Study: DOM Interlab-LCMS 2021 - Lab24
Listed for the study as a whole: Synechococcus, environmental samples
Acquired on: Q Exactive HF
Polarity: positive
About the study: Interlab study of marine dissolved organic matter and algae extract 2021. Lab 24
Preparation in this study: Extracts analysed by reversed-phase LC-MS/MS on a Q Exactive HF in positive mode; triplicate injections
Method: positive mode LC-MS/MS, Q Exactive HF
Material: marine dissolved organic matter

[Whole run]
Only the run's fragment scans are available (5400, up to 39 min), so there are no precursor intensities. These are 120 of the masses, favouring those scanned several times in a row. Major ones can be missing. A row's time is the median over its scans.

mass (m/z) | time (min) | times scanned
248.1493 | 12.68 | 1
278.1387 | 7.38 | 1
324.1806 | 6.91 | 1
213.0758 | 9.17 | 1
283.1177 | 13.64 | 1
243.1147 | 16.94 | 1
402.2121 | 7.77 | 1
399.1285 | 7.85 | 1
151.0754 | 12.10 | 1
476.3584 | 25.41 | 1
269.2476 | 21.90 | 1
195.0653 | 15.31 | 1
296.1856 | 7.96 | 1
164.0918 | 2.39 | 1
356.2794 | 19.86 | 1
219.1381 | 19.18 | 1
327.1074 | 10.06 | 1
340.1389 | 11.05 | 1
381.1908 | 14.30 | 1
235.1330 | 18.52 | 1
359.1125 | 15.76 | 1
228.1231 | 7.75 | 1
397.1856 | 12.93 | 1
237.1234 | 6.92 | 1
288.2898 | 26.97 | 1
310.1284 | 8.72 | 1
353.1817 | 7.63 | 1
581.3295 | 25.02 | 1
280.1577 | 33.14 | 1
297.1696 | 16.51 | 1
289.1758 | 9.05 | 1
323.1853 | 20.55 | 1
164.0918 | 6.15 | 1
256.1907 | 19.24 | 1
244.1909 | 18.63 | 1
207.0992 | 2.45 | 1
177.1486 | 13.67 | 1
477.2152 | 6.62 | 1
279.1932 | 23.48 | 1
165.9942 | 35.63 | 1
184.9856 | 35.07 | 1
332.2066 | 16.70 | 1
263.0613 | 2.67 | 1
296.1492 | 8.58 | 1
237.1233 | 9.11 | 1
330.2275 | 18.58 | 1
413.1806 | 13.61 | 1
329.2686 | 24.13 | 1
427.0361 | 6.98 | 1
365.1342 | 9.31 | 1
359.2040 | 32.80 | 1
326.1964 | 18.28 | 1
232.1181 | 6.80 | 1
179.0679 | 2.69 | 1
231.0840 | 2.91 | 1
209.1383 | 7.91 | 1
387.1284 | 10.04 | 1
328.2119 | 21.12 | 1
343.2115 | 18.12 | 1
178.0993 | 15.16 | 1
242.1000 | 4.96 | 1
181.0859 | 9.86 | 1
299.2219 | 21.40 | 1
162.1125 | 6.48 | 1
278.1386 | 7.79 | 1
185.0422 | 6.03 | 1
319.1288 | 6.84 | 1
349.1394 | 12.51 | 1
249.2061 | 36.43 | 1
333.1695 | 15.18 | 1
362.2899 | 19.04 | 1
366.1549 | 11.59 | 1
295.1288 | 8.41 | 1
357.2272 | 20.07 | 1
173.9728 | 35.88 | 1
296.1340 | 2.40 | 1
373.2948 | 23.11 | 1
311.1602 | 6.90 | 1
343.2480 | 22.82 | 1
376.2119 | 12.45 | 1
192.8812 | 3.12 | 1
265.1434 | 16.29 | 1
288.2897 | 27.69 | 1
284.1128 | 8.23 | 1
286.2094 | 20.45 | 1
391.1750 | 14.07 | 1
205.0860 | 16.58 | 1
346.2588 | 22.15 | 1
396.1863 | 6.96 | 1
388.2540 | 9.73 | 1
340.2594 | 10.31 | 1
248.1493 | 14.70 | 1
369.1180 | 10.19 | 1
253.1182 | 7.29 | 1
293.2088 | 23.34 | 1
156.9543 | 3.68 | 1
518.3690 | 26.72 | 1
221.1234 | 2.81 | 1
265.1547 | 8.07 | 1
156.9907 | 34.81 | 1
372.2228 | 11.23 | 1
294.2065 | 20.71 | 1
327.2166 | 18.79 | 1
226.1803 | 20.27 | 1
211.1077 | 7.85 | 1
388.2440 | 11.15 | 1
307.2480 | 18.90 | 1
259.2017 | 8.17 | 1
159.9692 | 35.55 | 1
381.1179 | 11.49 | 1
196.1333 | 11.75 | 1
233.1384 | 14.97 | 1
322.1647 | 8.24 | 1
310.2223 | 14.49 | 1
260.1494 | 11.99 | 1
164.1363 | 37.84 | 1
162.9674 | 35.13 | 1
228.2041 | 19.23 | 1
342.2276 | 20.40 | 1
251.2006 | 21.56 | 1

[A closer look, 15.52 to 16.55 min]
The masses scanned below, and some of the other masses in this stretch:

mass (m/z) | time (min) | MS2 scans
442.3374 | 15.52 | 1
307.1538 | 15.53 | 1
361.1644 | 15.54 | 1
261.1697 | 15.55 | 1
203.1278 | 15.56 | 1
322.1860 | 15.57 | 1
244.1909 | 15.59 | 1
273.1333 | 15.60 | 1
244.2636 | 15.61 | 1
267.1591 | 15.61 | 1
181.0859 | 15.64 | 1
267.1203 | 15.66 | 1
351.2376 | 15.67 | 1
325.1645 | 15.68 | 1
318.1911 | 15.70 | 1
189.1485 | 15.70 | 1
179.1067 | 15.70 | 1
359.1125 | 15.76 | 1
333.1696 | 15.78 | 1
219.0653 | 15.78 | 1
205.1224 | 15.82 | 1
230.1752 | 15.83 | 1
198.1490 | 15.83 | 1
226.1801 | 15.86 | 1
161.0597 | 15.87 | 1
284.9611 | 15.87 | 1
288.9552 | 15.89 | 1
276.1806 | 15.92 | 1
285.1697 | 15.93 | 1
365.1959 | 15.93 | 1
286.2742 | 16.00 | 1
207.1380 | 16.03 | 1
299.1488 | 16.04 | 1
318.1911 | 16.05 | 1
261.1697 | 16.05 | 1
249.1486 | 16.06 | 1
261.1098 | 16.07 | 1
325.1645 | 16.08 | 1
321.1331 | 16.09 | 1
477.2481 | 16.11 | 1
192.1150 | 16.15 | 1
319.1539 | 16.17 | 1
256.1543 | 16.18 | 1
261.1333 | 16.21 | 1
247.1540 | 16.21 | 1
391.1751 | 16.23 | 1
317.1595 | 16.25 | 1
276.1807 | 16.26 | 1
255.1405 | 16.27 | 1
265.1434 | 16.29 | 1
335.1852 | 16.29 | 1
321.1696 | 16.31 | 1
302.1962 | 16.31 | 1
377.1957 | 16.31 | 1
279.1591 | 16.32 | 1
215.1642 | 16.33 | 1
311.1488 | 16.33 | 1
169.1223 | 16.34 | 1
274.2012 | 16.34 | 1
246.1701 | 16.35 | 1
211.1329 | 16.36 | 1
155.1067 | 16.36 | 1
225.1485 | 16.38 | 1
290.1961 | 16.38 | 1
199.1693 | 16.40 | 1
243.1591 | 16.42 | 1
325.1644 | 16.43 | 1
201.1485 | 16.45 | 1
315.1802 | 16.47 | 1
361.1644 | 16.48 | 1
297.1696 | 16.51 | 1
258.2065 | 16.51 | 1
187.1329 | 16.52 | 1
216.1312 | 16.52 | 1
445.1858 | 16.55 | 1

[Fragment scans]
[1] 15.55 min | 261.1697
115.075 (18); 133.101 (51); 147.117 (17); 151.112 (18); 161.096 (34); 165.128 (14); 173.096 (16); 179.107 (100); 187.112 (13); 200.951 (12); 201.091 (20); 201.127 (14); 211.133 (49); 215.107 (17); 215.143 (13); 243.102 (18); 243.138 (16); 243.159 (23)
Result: C13H25O5+; most likely C13H24O5 as [M+H]+. No structure assigned. Class: Fatty Acyls.
Peak assignments:
115.075 C6H11O2+ (loss of C7H14O3)
133.101 C10H13+
147.117 C11H15+
151.112 C10H15O+
161.096 C11H13O+
165.128 C11H17O+
173.096 C12H13O+
179.107 C11H15O2+
211.133 C12H19O3+
243.159 C13H23O4+ (loss of H2O)

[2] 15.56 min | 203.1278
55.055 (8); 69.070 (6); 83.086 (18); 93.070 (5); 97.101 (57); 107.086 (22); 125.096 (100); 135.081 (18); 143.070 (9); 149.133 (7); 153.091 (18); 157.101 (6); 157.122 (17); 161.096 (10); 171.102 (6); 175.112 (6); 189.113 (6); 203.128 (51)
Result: The ion is C10H19O4+.
Peak assignments:
55.055 C4H7+ (loss of C6H12O4)
69.070 C5H9+ (loss of C5H10O4)
83.086 C6H11+ (loss of C4H8O4)
93.070 C7H9+
97.101 C7H13+ (loss of C3H6O4)
107.086 C8H11+
125.096 C8H13O+ (loss of C2H6O3)
135.081 C9H11O+
143.070 C7H11O3+ (loss of C3H8O)
153.091 C9H13O2+
157.122 C9H17O2+ (loss of CH2O2)
171.102 C9H15O3+ (loss of CH4O)
189.113 C9H17O4+ (loss of CH2)
203.128 C10H19O4+ precursor

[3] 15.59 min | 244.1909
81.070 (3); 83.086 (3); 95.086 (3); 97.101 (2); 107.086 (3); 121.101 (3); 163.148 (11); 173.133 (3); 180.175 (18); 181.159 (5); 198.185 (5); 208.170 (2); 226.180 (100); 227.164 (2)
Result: C13H26NO3+; most likely C13H25NO3 as [M+H]+. No structure assigned. Class: Fatty Acyls.
Peak assignments:
163.148 C12H19+
180.175 C12H22N+ (loss of CH2O2 + H2O)
181.159 C12H21O+ (loss of CH5NO2)
198.185 C12H24NO+ (loss of CH2O2)
226.180 C13H24NO2+ (loss of H2O)
Ranked candidates for C13H25NO3 [M+H]+:
13-amino-13-oxotridecanoic acid, NC(=O)CCCCCCCCCCCC(=O)O (in silico) 0.21
not listed 0.79

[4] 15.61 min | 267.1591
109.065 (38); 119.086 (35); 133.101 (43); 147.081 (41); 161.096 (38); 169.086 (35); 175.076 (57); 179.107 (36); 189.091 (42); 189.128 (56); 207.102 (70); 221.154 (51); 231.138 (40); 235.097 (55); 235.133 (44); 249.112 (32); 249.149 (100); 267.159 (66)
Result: The ion is C15H23O4+.
Peak assignments:
109.065 C7H9O+ (loss of C8H14O3)
119.086 C9H11+ (loss of C6H12O4)
133.101 C10H13+ (loss of C5H10O4)
147.081 C10H11O+ (loss of C5H12O3)
161.096 C11H13O+ (loss of C4H10O3)
169.086 C9H13O3+ (loss of C6H10O)
179.107 C11H15O2+ (loss of C4H8O2)
189.091 C12H13O2+
189.128 C13H17O+ (loss of C2H6O3)
207.102 C12H15O3+ (loss of C3H8O)
221.154 C14H21O2+ (loss of CH2O2)
231.138 C15H19O2+ (loss of 2 H2O)
235.133 C14H19O3+ (loss of CH4O)
249.149 C15H21O3+ (loss of H2O)
267.159 C15H23O4+ precursor

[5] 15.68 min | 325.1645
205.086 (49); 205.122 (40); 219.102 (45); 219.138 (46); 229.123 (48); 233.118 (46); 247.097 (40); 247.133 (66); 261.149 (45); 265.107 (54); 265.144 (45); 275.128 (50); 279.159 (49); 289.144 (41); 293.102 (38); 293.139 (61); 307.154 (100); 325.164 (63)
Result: C17H25O6+; most likely C17H24O6 as [M+H]+. No structure assigned.
Peak assignments:
205.086 C12H13O3+ (loss of C5H12O3)
205.122 C13H17O2+ (loss of C4H8O4)
219.102 C13H15O3+ (loss of C4H10O3)
219.138 C14H19O2+ (loss of C3H6O4)
229.123 C15H17O2+
233.118 C14H17O3+ (loss of C3H8O3)
247.097 C14H15O4+
247.133 C15H19O3+ (loss of C2H6O3)
261.149 C16H21O3+ (loss of CH2O2 + H2O)
265.107 C14H17O5+ (loss of C3H8O)
265.144 C15H21O4+ (loss of C2H4O2)
275.128 C16H19O4+
279.159 C16H23O4+ (loss of CH2O2)
289.144 C17H21O4+ (loss of 2 H2O)
293.139 C16H21O5+ (loss of CH4O)
307.154 C17H23O5+ (loss of H2O)
325.164 C17H25O6+ precursor

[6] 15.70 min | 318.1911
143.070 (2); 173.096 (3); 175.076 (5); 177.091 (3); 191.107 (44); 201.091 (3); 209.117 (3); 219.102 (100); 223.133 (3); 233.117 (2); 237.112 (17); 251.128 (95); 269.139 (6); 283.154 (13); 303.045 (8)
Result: The ion is C15H28NO6+.
Peak assignments:
191.107 C12H15O2+
219.102 C13H15O3+
237.112 C13H17O4+
251.128 C14H19O4+
269.139 C14H21O5+
283.154 C15H23O5+ (loss of H2O + NH3)

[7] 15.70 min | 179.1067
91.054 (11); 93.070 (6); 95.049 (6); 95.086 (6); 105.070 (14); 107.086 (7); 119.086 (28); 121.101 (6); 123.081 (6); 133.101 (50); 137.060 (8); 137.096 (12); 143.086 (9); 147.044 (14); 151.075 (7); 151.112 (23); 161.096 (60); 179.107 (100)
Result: The ion is C11H15O2+.
Peak assignments:
91.054 C7H7+ (loss of C4H8O2)
93.070 C7H9+ (loss of C4H6O2)
95.049 C6H7O+ (loss of C5H8O)
95.086 C7H11+ (loss of C4H4O2)
105.070 C8H9+ (loss of C3H6O2)
107.086 C8H11+ (loss of C3H4O2)
119.086 C9H11+ (loss of C2H4O2)
121.101 C9H13+ (loss of C2H2O2)
123.081 C8H11O+ (loss of C3H4O)
133.101 C10H13+ (loss of CH2O2)
137.060 C8H9O2+ (loss of C3H6)
137.096 C9H13O+ (loss of C2H2O)
143.086 C11H11+ (loss of 2 H2O)
151.075 C9H11O2+ (loss of C2H4)
151.112 C10H15O+ (loss of CO)
161.096 C11H13O+ (loss of H2O)
179.107 C11H15O2+ precursor

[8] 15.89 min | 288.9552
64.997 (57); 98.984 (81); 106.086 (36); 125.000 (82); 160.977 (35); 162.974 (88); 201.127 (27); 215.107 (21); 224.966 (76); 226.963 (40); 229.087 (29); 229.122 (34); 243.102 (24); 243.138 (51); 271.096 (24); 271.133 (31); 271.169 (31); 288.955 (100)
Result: Unassigned.

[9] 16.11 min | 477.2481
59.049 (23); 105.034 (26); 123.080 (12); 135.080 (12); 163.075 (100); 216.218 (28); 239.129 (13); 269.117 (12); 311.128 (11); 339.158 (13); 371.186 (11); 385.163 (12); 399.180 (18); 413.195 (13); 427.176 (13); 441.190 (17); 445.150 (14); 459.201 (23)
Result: Ion formula probably C26H37O8+.
Peak assignments:
59.049 C3H7O+
105.034 C7H5O+
123.080 C8H11O+
135.080 C9H11O+
163.075 C10H11O2+
239.129 C13H19O4+
269.117 C17H17O3+
371.186 C22H27O5+ (loss of C4H10O3)
399.180 C23H27O6+
413.195 C24H29O6+

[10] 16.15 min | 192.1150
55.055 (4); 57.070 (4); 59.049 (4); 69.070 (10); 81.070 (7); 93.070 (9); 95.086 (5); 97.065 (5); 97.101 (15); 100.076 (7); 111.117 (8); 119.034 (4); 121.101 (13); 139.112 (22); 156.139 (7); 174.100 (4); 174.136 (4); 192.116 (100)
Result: Precursor loses HCl to 156.139. By mass alone: 156.139 C9H18NO+, 139.112 C9H15O+, 121.101 C9H13+, 111.117 C8H15+, 100.076 C5H10NO+, 97.101 C7H13+, 97.065 C6H9O+, 95.086 C7H11+, 93.070 C7H9+, 81.070 C6H9+, 69.070 C5H9+, 59.049 C3H7O+, 57.070 C4H9+, 55.055 C4H7+.

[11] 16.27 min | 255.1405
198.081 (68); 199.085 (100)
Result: Ion formula probably C14H21O4+. The selected precursor is its M+2 isotope peak.

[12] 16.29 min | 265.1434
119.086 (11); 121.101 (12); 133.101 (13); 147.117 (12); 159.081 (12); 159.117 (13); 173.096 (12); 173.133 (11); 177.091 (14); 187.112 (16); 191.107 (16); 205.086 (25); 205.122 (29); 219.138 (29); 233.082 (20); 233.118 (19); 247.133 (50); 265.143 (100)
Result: The ion is C15H21O4+.
Peak assignments:
119.086 C9H11+ (loss of C6H10O4)
121.101 C9H13+ (loss of C6H8O4)
133.101 C10H13+ (loss of C5H8O4)
147.117 C11H15+ (loss of C4H6O4)
159.081 C11H11O+ (loss of C4H10O3)
159.117 C12H15+ (loss of C3H6O4)
173.096 C12H13O+ (loss of C3H8O3)
173.133 C13H17+ (loss of C2H4O4)
177.091 C11H13O2+ (loss of C4H8O2)
187.112 C13H15O+ (loss of C2H6O3)
191.107 C12H15O2+ (loss of C3H6O2)
205.086 C12H13O3+ (loss of C3H8O)
205.122 C13H17O2+ (loss of C2H4O2)
219.138 C14H19O2+ (loss of CH2O2)
233.118 C14H17O3+ (loss of CH4O)
247.133 C15H19O3+ (loss of H2O)
265.143 C15H21O4+ precursor

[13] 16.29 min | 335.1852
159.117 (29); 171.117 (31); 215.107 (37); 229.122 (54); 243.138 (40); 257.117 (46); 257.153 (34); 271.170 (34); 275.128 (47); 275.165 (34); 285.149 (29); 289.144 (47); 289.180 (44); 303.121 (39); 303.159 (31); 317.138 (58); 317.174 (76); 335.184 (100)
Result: The ion is C19H27O5+.
Peak assignments:
159.117 C12H15+ (loss of C7H12O5)
171.117 C13H15+ (loss of C6H12O5)
215.107 C14H15O2+ (loss of C5H12O3)
229.122 C15H17O2+ (loss of C4H10O3)
243.138 C16H19O2+ (loss of C3H8O3)
257.117 C16H17O3+
257.153 C17H21O2+ (loss of C2H6O3)
271.170 C18H23O2+ (loss of CH2O2 + H2O)
275.128 C16H19O4+ (loss of C3H8O)
275.165 C17H23O3+ (loss of C2H4O2)
285.149 C18H21O3+
289.144 C17H21O4+ (loss of C2H6O)
289.180 C18H25O3+ (loss of CH2O2)
303.159 C18H23O4+ (loss of CH4O)
317.174 C19H25O4+ (loss of H2O)
335.184 C19H27O5+ precursor

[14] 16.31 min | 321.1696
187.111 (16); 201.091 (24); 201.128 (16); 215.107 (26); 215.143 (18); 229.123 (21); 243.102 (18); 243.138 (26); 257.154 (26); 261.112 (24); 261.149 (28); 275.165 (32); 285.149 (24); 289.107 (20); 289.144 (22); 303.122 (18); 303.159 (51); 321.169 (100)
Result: Ion formula probably C18H25O5+.
Peak assignments:
187.111 C13H15O+ (loss of C5H10O4)
201.091 C13H13O2+ (loss of C5H12O3)
201.128 C14H17O+ (loss of C4H8O4)
215.107 C14H15O2+ (loss of C4H10O3)
215.143 C15H19O+ (loss of C3H6O4)
229.123 C15H17O2+ (loss of C3H8O3)
243.102 C15H15O3+
243.138 C16H19O2+ (loss of C2H6O3)
257.154 C17H21O2+ (loss of CH2O2 + H2O)
261.112 C15H17O4+ (loss of C3H8O)
261.149 C16H21O3+ (loss of C2H4O2)
275.165 C17H23O3+ (loss of CH2O2)
285.149 C18H21O3+ (loss of 2 H2O)
289.144 C17H21O4+ (loss of CH4O)
303.159 C18H23O4+ (loss of H2O)
321.169 C18H25O5+ precursor

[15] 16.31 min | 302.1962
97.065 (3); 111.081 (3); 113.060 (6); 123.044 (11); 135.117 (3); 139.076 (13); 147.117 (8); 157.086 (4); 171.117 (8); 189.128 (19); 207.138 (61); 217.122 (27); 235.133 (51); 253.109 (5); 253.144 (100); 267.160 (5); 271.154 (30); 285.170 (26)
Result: C15H28NO5+; most likely C15H24O5 as [M+NH4]+. No structure assigned.
Peak assignments:
113.060 C6H9O2+ (loss of C9H19NO3)
123.044 C7H7O2+
139.076 C8H11O2+ (loss of C7H17NO3)
147.117 C11H15+
171.117 C13H15+
189.128 C13H17O+
207.138 C13H19O2+
217.122 C14H17O2+
235.133 C14H19O3+
253.144 C14H21O4+
267.160 C15H23O4+ (loss of H2O + NH3)
271.154 C14H23O5+ (loss of CH5N)
285.170 C15H25O5+ (loss of NH3)

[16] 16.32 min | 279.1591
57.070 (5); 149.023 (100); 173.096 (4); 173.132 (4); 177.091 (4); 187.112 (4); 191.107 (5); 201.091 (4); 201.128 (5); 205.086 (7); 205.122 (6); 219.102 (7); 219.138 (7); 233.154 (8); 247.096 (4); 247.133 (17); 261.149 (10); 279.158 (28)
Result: The ion is C16H23O4+.
Peak assignments:
57.070 C4H9+
149.023 C8H5O3+ (loss of C8H18O)
173.096 C12H13O+ (loss of C4H10O3)
173.132 C13H17+ (loss of C3H6O4)
177.091 C11H13O2+ (loss of C5H10O2)
187.112 C13H15O+ (loss of C3H8O3)
191.107 C12H15O2+ (loss of C4H8O2)
201.091 C13H13O2+
201.128 C14H17O+ (loss of C2H6O3)
205.086 C12H13O3+ (loss of C4H10O)
205.122 C13H17O2+ (loss of C3H6O2)
219.102 C13H15O3+ (loss of C3H8O)
219.138 C14H19O2+ (loss of C2H4O2)
233.154 C15H21O2+ (loss of CH2O2)
247.133 C15H19O3+ (loss of CH4O)
261.149 C16H21O3+ (loss of H2O)
279.158 C16H23O4+ precursor

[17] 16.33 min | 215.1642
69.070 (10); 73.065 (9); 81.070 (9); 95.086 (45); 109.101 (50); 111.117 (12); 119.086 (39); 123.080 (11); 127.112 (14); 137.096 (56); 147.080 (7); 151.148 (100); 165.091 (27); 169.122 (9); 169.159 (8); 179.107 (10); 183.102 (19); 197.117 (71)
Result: C12H23O3+; most likely C12H22O3 as [M+H]+. No structure assigned.
Peak assignments:
69.070 C5H9+ (loss of C7H14O3)
73.065 C4H9O+ (loss of C8H14O2)
81.070 C6H9+ (loss of C6H14O3)
95.086 C7H11+ (loss of C5H12O3)
109.101 C8H13+ (loss of C4H10O3)
111.117 C8H15+ (loss of C4H8O3)
119.086 C9H11+
127.112 C8H15O+ (loss of C4H8O2)
137.096 C9H13O+
151.148 C11H19+ (loss of CH2O2 + H2O)
169.122 C10H17O2+ (loss of C2H6O)
169.159 C11H21O+ (loss of CH2O2)

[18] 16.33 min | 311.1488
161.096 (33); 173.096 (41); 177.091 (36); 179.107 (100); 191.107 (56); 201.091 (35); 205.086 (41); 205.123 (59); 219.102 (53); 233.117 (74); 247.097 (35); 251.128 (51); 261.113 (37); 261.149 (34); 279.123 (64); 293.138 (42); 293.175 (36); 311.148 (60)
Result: C16H23O6+; most likely C16H22O6 as [M+H]+. No structure assigned.
Peak assignments:
161.096 C11H13O+ (loss of C5H10O5)
173.096 C12H13O+ (loss of C4H10O5)
177.091 C11H13O2+ (loss of C5H10O4)
179.107 C11H15O2+ (loss of C5H8O4)
191.107 C12H15O2+ (loss of C4H8O4)
201.091 C13H13O2+
205.086 C12H13O3+ (loss of C4H10O3)
205.123 C13H17O2+ (loss of C3H6O4)
219.102 C13H15O3+ (loss of C3H8O3)
233.117 C14H17O3+ (loss of C2H6O3)
247.097 C14H15O4+
251.128 C14H19O4+ (loss of C2H4O2)
261.113 C15H17O4+
279.123 C15H19O5+ (loss of CH4O)
293.138 C16H21O5+ (loss of H2O)
311.148 C16H23O6+ precursor

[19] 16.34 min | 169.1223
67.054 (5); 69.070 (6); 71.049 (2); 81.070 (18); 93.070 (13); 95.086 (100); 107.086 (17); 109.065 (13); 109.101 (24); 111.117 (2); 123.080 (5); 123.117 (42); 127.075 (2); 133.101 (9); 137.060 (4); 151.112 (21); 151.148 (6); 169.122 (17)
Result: The ion is C10H17O2+.
Peak assignments:
67.054 C5H7+ (loss of C5H10O2)
69.070 C5H9+ (loss of C5H8O2)
81.070 C6H9+ (loss of C4H8O2)
93.070 C7H9+ (loss of C3H8O2)
95.086 C7H11+ (loss of C3H6O2)
107.086 C8H11+ (loss of C2H6O2)
109.065 C7H9O+ (loss of C3H8O)
109.101 C8H13+ (loss of C2H4O2)
123.080 C8H11O+ (loss of C2H6O)
123.117 C9H15+ (loss of CH2O2)
133.101 C10H13+ (loss of 2 H2O)
151.112 C10H15O+ (loss of H2O)
169.122 C10H17O2+ precursor

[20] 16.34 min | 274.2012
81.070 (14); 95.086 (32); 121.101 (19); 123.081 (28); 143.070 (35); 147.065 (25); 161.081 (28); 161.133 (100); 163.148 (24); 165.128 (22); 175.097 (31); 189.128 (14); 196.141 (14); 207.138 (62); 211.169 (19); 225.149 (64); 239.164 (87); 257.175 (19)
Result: The ion is C14H28NO4+.
Peak assignments:
81.070 C6H9+ (loss of C8H19NO4)
95.086 C7H11+ (loss of C7H17NO4)
121.101 C9H13+
123.081 C8H11O+
143.070 C7H11O3+ (loss of C7H17NO)
147.065 C6H11O4+ (loss of C8H17N)
161.081 C7H13O4+ (loss of C7H15N)
161.133 C12H17+
163.148 C12H19+
165.128 C11H17O+
175.097 C8H15O4+ (loss of C6H13N)
189.128 C13H17O+
207.138 C13H19O2+
211.169 C13H23O2+ (loss of CH5NO2)
225.149 C13H21O3+
239.164 C14H23O3+ (loss of H2O + NH3)
257.175 C14H25O4+ (loss of NH3)

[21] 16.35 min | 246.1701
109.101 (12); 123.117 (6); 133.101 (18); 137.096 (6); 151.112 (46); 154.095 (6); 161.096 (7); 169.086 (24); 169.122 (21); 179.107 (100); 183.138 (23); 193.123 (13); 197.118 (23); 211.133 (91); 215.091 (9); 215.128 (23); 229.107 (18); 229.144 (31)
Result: The ion is C12H24NO4+.
Peak assignments:
109.101 C8H13+ (loss of C4H11NO4)
123.117 C9H15+ (loss of C3H9NO4)
133.101 C10H13+
137.096 C9H13O+
151.112 C10H15O+
161.096 C11H13O+
169.086 C9H13O3+
169.122 C10H17O2+ (loss of C2H7NO2)
179.107 C11H15O2+
183.138 C11H19O2+ (loss of CH5NO2)
193.123 C12H17O2+ (loss of 2 H2O + NH3)
197.118 C11H17O3+
211.133 C12H19O3+ (loss of H2O + NH3)
215.128 C11H19O4+ (loss of CH5N)
229.144 C12H21O4+ (loss of NH3)

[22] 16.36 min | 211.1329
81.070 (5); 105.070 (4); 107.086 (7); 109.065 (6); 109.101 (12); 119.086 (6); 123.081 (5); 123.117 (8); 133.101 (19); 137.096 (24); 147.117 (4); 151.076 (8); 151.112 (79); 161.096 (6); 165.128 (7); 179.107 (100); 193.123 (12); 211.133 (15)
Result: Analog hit: Methyl jasmonate | CCC=CCC1C(=O)CCC1CC(=O)OC | [M+H]+ | delta -14.0157 | -CH2. Likely C12H18O3, observed as [M+H]+. Probably one CH2 fewer (demethylated form or lower homolog); the site is not known. The link is tentative.
Peak assignments:
81.070 C6H9+ (loss of C6H10O3)
105.070 C8H9+ (loss of C4H10O3)
107.086 C8H11+ (loss of C4H8O3)
109.065 C7H9O+ (loss of C5H10O2)
109.101 C8H13+ (loss of C4H6O3)
119.086 C9H11+ (loss of C3H8O3)
123.081 C8H11O+ (loss of C4H8O2)
123.117 C9H15+ (loss of C3H4O3)
133.101 C10H13+ (loss of C2H6O3)
137.096 C9H13O+ (loss of C3H6O2)
147.117 C11H15+ (loss of CH2O2 + H2O)
151.076 C9H11O2+ (loss of C3H8O)
151.112 C10H15O+ (loss of C2H4O2)
161.096 C11H13O+
165.128 C11H17O+ (loss of CH2O2)
179.107 C11H15O2+ (loss of CH4O)
193.123 C12H17O2+ (loss of H2O)
211.133 C12H19O3+ precursor

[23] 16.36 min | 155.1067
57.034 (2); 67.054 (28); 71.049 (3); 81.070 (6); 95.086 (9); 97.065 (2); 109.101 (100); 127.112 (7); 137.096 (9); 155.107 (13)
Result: C9H15O2+; most likely C9H14O2 as [M+H]+. No structure assigned.
Peak assignments:
67.054 C5H7+ (loss of C4H8O2)
81.070 C6H9+ (loss of C3H6O2)
95.086 C7H11+ (loss of C2H4O2)
109.101 C8H13+ (loss of CH2O2)
127.112 C8H15O+ (loss of CO)
137.096 C9H13O+ (loss of H2O)
155.107 C9H15O2+ precursor
Ranked candidates for C9H14O2 [M+H]+:
5-pent-1-enyloxolan-2-one, CCCC=CC1CCC(=O)O1 0.17
not listed 0.83

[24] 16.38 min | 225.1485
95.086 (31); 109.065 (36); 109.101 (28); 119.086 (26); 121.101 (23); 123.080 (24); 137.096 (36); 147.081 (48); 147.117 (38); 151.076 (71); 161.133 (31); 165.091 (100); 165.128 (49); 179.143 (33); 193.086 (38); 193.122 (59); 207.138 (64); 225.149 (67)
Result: The ion is C13H21O3+.
Peak assignments:
95.086 C7H11+ (loss of C6H10O3)
109.065 C7H9O+ (loss of C6H12O2)
109.101 C8H13+ (loss of C5H8O3)
119.086 C9H11+ (loss of C4H10O3)
121.101 C9H13+ (loss of C4H8O3)
123.080 C8H11O+ (loss of C5H10O2)
137.096 C9H13O+ (loss of C4H8O2)
147.081 C10H11O+
147.117 C11H15+ (loss of C2H6O3)
151.076 C9H11O2+ (loss of C4H10O)
161.133 C12H17+ (loss of CH2O2 + H2O)
165.091 C10H13O2+ (loss of C3H8O)
165.128 C11H17O+ (loss of C2H4O2)
179.143 C12H19O+ (loss of CH2O2)
193.122 C12H17O2+ (loss of CH4O)
207.138 C13H19O2+ (loss of H2O)
225.149 C13H21O3+ precursor

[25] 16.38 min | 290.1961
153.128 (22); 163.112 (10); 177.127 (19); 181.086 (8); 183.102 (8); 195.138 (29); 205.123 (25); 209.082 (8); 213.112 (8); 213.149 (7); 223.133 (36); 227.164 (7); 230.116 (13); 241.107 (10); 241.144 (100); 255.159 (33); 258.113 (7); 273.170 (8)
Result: C14H28NO5+; most likely C14H24O5 as [M+NH4]+. No structure assigned.
Peak assignments:
153.128 C10H17O+ (loss of C4H11NO4)
163.112 C11H15O+
177.127 C12H17O+
195.138 C12H19O2+
205.123 C13H17O2+
213.112 C11H17O4+
213.149 C12H21O3+ (loss of C2H7NO2)
223.133 C13H19O3+
227.164 C13H23O3+ (loss of CH5NO2)
241.144 C13H21O4+
255.159 C14H23O4+ (loss of H2O + NH3)
273.170 C14H25O5+ (loss of NH3)

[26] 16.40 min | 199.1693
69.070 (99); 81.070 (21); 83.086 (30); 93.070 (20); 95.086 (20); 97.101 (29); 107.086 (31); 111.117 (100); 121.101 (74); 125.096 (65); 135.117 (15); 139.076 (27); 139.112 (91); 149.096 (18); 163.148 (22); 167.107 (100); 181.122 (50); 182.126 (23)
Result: C12H23O2+; most likely C12H22O2 as [M+H]+. No structure assigned.
Peak assignments:
69.070 C5H9+ (loss of C7H14O2)
81.070 C6H9+ (loss of C6H14O2)
83.086 C6H11+ (loss of C6H12O2)
93.070 C7H9+
95.086 C7H11+ (loss of C5H12O2)
97.101 C7H13+ (loss of C5H10O2)
107.086 C8H11+
111.117 C8H15+ (loss of C4H8O2)
121.101 C9H13+
125.096 C8H13O+ (loss of C4H10O)
135.117 C10H15+
139.112 C9H15O+ (loss of C3H8O)
163.148 C12H19+ (loss of 2 H2O)

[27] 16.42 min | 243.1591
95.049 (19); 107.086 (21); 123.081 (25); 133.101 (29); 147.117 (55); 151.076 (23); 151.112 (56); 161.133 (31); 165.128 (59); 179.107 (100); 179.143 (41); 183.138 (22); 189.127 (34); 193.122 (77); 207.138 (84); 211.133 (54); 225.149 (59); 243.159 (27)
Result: C13H23O4+; most likely C13H22O4 as [M+H]+. No structure assigned.
Peak assignments:
95.049 C6H7O+ (loss of C7H16O3)
107.086 C8H11+ (loss of C5H12O4)
123.081 C8H11O+ (loss of C5H12O3)
133.101 C10H13+
147.117 C11H15+
151.112 C10H15O+ (loss of C3H8O3)
161.133 C12H17+
165.128 C11H17O+ (loss of C2H6O3)
179.107 C11H15O2+
179.143 C12H19O+ (loss of CH2O2 + H2O)
183.138 C11H19O2+ (loss of C2H4O2)
189.127 C13H17O+ (loss of 3 H2O)
193.122 C12H17O2+
207.138 C13H19O2+ (loss of 2 H2O)
211.133 C12H19O3+ (loss of CH4O)
225.149 C13H21O3+ (loss of H2O)
243.159 C13H23O4+ precursor

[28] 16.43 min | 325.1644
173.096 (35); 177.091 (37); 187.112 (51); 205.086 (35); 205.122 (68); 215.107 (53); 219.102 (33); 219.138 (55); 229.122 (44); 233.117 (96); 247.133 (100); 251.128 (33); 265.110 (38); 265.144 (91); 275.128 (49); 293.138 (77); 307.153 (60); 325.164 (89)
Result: C17H25O6+; most likely C17H24O6 as [M+H]+. No structure assigned.
Peak assignments:
173.096 C12H13O+ (loss of C5H12O5)
177.091 C11H13O2+ (loss of C6H12O4)
187.112 C13H15O+ (loss of C4H10O5)
205.086 C12H13O3+ (loss of C5H12O3)
205.122 C13H17O2+ (loss of C4H8O4)
215.107 C14H15O2+
219.102 C13H15O3+ (loss of C4H10O3)
219.138 C14H19O2+ (loss of C3H6O4)
229.122 C15H17O2+
233.117 C14H17O3+ (loss of C3H8O3)
247.133 C15H19O3+ (loss of C2H6O3)
251.128 C14H19O4+ (loss of C3H6O2)
265.144 C15H21O4+ (loss of C2H4O2)
275.128 C16H19O4+
293.138 C16H21O5+ (loss of CH4O)
307.153 C17H23O5+ (loss of H2O)
325.164 C17H25O6+ precursor

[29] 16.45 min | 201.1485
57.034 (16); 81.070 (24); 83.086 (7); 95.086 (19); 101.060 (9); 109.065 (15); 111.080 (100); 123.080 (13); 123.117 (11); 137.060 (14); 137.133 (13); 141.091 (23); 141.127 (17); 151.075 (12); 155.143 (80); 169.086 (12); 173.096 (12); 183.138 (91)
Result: C11H21O3+; most likely C11H20O3 as [M+H]+. No structure assigned.
Peak assignments:
57.034 C3H5O+ (loss of C8H16O2)
81.070 C6H9+ (loss of C5H12O3)
83.086 C6H11+ (loss of C5H10O3)
95.086 C7H11+ (loss of C4H10O3)
101.060 C5H9O2+ (loss of C6H12O)
109.065 C7H9O+
111.080 C7H11O+ (loss of C4H10O2)
123.080 C8H11O+
123.117 C9H15+ (loss of C2H6O3)
137.133 C10H17+ (loss of CH2O2 + H2O)
141.091 C8H13O2+ (loss of C3H8O)
141.127 C9H17O+ (loss of C2H4O2)
155.143 C10H19O+ (loss of CH2O2)
183.138 C11H19O2+ (loss of H2O)

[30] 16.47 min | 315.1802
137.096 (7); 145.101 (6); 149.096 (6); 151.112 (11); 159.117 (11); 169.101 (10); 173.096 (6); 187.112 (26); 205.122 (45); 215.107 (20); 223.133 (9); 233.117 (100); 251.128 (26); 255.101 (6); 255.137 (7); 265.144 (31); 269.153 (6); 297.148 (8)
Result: C16H27O6+; most likely C16H26O6 as [M+H]+. No structure assigned.
Peak assignments:
137.096 C9H13O+ (loss of C7H14O5)
145.101 C11H13+
149.096 C10H13O+ (loss of C6H14O5)
151.112 C10H15O+ (loss of C6H12O5)
159.117 C12H15+
169.101 C13H13+
173.096 C12H13O+
187.112 C13H15O+
205.122 C13H17O2+
215.107 C14H15O2+
223.133 C13H19O3+ (loss of C3H8O3)
233.117 C14H17O3+
251.128 C14H19O4+
265.144 C15H21O4+

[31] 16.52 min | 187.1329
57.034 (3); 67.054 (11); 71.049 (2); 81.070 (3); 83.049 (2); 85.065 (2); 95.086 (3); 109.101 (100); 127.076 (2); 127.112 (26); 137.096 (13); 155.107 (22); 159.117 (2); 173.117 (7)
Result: C10H19O3+; most likely C10H18O3 as [M+H]+. No structure assigned.
Peak assignments:
67.054 C5H7+ (loss of C5H12O3)
109.101 C8H13+ (loss of C2H6O3)
127.112 C8H15O+ (loss of C2H4O2)
137.096 C9H13O+
155.107 C9H15O2+ (loss of CH4O)
173.117 C9H17O3+ (loss of CH2)

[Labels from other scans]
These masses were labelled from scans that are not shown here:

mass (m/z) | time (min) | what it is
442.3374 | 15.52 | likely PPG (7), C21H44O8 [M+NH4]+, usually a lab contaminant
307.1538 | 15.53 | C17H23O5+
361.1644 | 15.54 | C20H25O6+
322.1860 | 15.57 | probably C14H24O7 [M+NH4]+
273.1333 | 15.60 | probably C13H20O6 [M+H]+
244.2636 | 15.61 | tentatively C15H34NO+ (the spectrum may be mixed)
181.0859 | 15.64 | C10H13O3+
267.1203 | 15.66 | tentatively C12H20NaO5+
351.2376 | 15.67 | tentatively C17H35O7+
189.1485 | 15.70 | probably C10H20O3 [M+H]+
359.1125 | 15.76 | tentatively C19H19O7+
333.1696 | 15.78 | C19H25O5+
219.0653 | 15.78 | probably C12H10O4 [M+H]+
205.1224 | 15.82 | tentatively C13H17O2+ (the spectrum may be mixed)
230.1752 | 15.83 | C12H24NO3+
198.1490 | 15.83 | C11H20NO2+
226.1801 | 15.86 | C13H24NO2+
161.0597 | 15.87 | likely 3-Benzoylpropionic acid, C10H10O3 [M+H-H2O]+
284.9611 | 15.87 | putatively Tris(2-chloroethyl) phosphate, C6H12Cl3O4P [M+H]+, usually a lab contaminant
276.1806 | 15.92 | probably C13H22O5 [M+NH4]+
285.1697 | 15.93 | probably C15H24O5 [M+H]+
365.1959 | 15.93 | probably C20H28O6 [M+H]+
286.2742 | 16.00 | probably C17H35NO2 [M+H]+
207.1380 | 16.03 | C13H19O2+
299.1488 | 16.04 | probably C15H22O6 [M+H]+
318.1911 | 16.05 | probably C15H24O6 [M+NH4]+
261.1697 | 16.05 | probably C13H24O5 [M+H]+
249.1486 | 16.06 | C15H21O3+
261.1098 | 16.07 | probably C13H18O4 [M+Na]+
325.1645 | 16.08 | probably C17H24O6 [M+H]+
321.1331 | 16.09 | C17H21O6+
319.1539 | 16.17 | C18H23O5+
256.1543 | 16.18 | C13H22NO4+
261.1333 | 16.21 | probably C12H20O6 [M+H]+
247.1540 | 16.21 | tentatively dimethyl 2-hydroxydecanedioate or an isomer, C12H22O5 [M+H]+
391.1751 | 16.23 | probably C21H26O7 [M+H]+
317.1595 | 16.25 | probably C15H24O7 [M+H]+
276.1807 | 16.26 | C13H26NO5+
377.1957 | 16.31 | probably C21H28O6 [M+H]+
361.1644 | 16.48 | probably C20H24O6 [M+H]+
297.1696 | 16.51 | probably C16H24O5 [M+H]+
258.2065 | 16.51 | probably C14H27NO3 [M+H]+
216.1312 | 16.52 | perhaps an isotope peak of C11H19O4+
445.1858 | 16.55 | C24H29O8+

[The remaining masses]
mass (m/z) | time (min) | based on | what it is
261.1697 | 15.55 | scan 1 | probably C13H24O5 [M+H]+
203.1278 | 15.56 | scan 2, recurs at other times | C10H19O4+ (perhaps background, or a peak's tail)
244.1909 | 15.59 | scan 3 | probably C13H25NO3 [M+H]+
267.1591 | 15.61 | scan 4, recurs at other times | C15H23O4+ (perhaps background, or a peak's tail)
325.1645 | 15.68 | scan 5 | probably C17H24O6 [M+H]+
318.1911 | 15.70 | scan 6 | C15H28NO6+
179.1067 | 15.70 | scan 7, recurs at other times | C11H15O2+ (perhaps background, or a peak's tail)
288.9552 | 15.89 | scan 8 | unknown
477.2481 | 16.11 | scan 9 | tentatively C26H37O8+
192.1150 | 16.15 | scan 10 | unknown
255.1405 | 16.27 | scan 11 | perhaps an isotope peak of C14H21O4+
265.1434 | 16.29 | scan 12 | C15H21O4+
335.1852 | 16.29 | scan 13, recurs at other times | C19H27O5+ (perhaps background, or a peak's tail)
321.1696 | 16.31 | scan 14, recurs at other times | tentatively C18H25O5+ (perhaps background, or a peak's tail)
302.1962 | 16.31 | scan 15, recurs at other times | probably C15H24O5 [M+NH4]+ (perhaps background, or a peak's tail)
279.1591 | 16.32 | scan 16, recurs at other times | C16H23O4+ (perhaps background, or a peak's tail)
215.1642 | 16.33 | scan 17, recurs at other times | probably C12H22O3 [M+H]+ (perhaps background, or a peak's tail)
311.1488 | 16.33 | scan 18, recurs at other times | probably C16H22O6 [M+H]+ (perhaps background, or a peak's tail)
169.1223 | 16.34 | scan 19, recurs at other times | C10H17O2+ (perhaps background, or a peak's tail)
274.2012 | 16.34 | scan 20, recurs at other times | C14H28NO4+ (perhaps background, or a peak's tail)
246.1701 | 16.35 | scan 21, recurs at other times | C12H24NO4+ (perhaps background, or a peak's tail)
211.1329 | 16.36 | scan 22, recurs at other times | probably C12H18O3 [M+H]+ (perhaps background, or a peak's tail)
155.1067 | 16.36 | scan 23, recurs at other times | probably C9H14O2 [M+H]+ (perhaps background, or a peak's tail)
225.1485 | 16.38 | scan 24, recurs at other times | C13H21O3+ (perhaps background, or a peak's tail)
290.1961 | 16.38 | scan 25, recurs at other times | probably C14H24O5 [M+NH4]+ (perhaps background, or a peak's tail)
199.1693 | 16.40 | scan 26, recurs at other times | probably C12H22O2 [M+H]+ (perhaps background, or a peak's tail)
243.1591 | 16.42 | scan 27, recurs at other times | probably C13H22O4 [M+H]+ (perhaps background, or a peak's tail)
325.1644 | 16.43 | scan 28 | probably C17H24O6 [M+H]+
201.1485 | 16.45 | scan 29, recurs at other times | probably C11H20O3 [M+H]+ (perhaps background, or a peak's tail)
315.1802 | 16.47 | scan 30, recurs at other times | probably C16H26O6 [M+H]+ (perhaps background, or a peak's tail)
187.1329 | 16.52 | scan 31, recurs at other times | probably C10H18O3 [M+H]+ (perhaps background, or a peak's tail)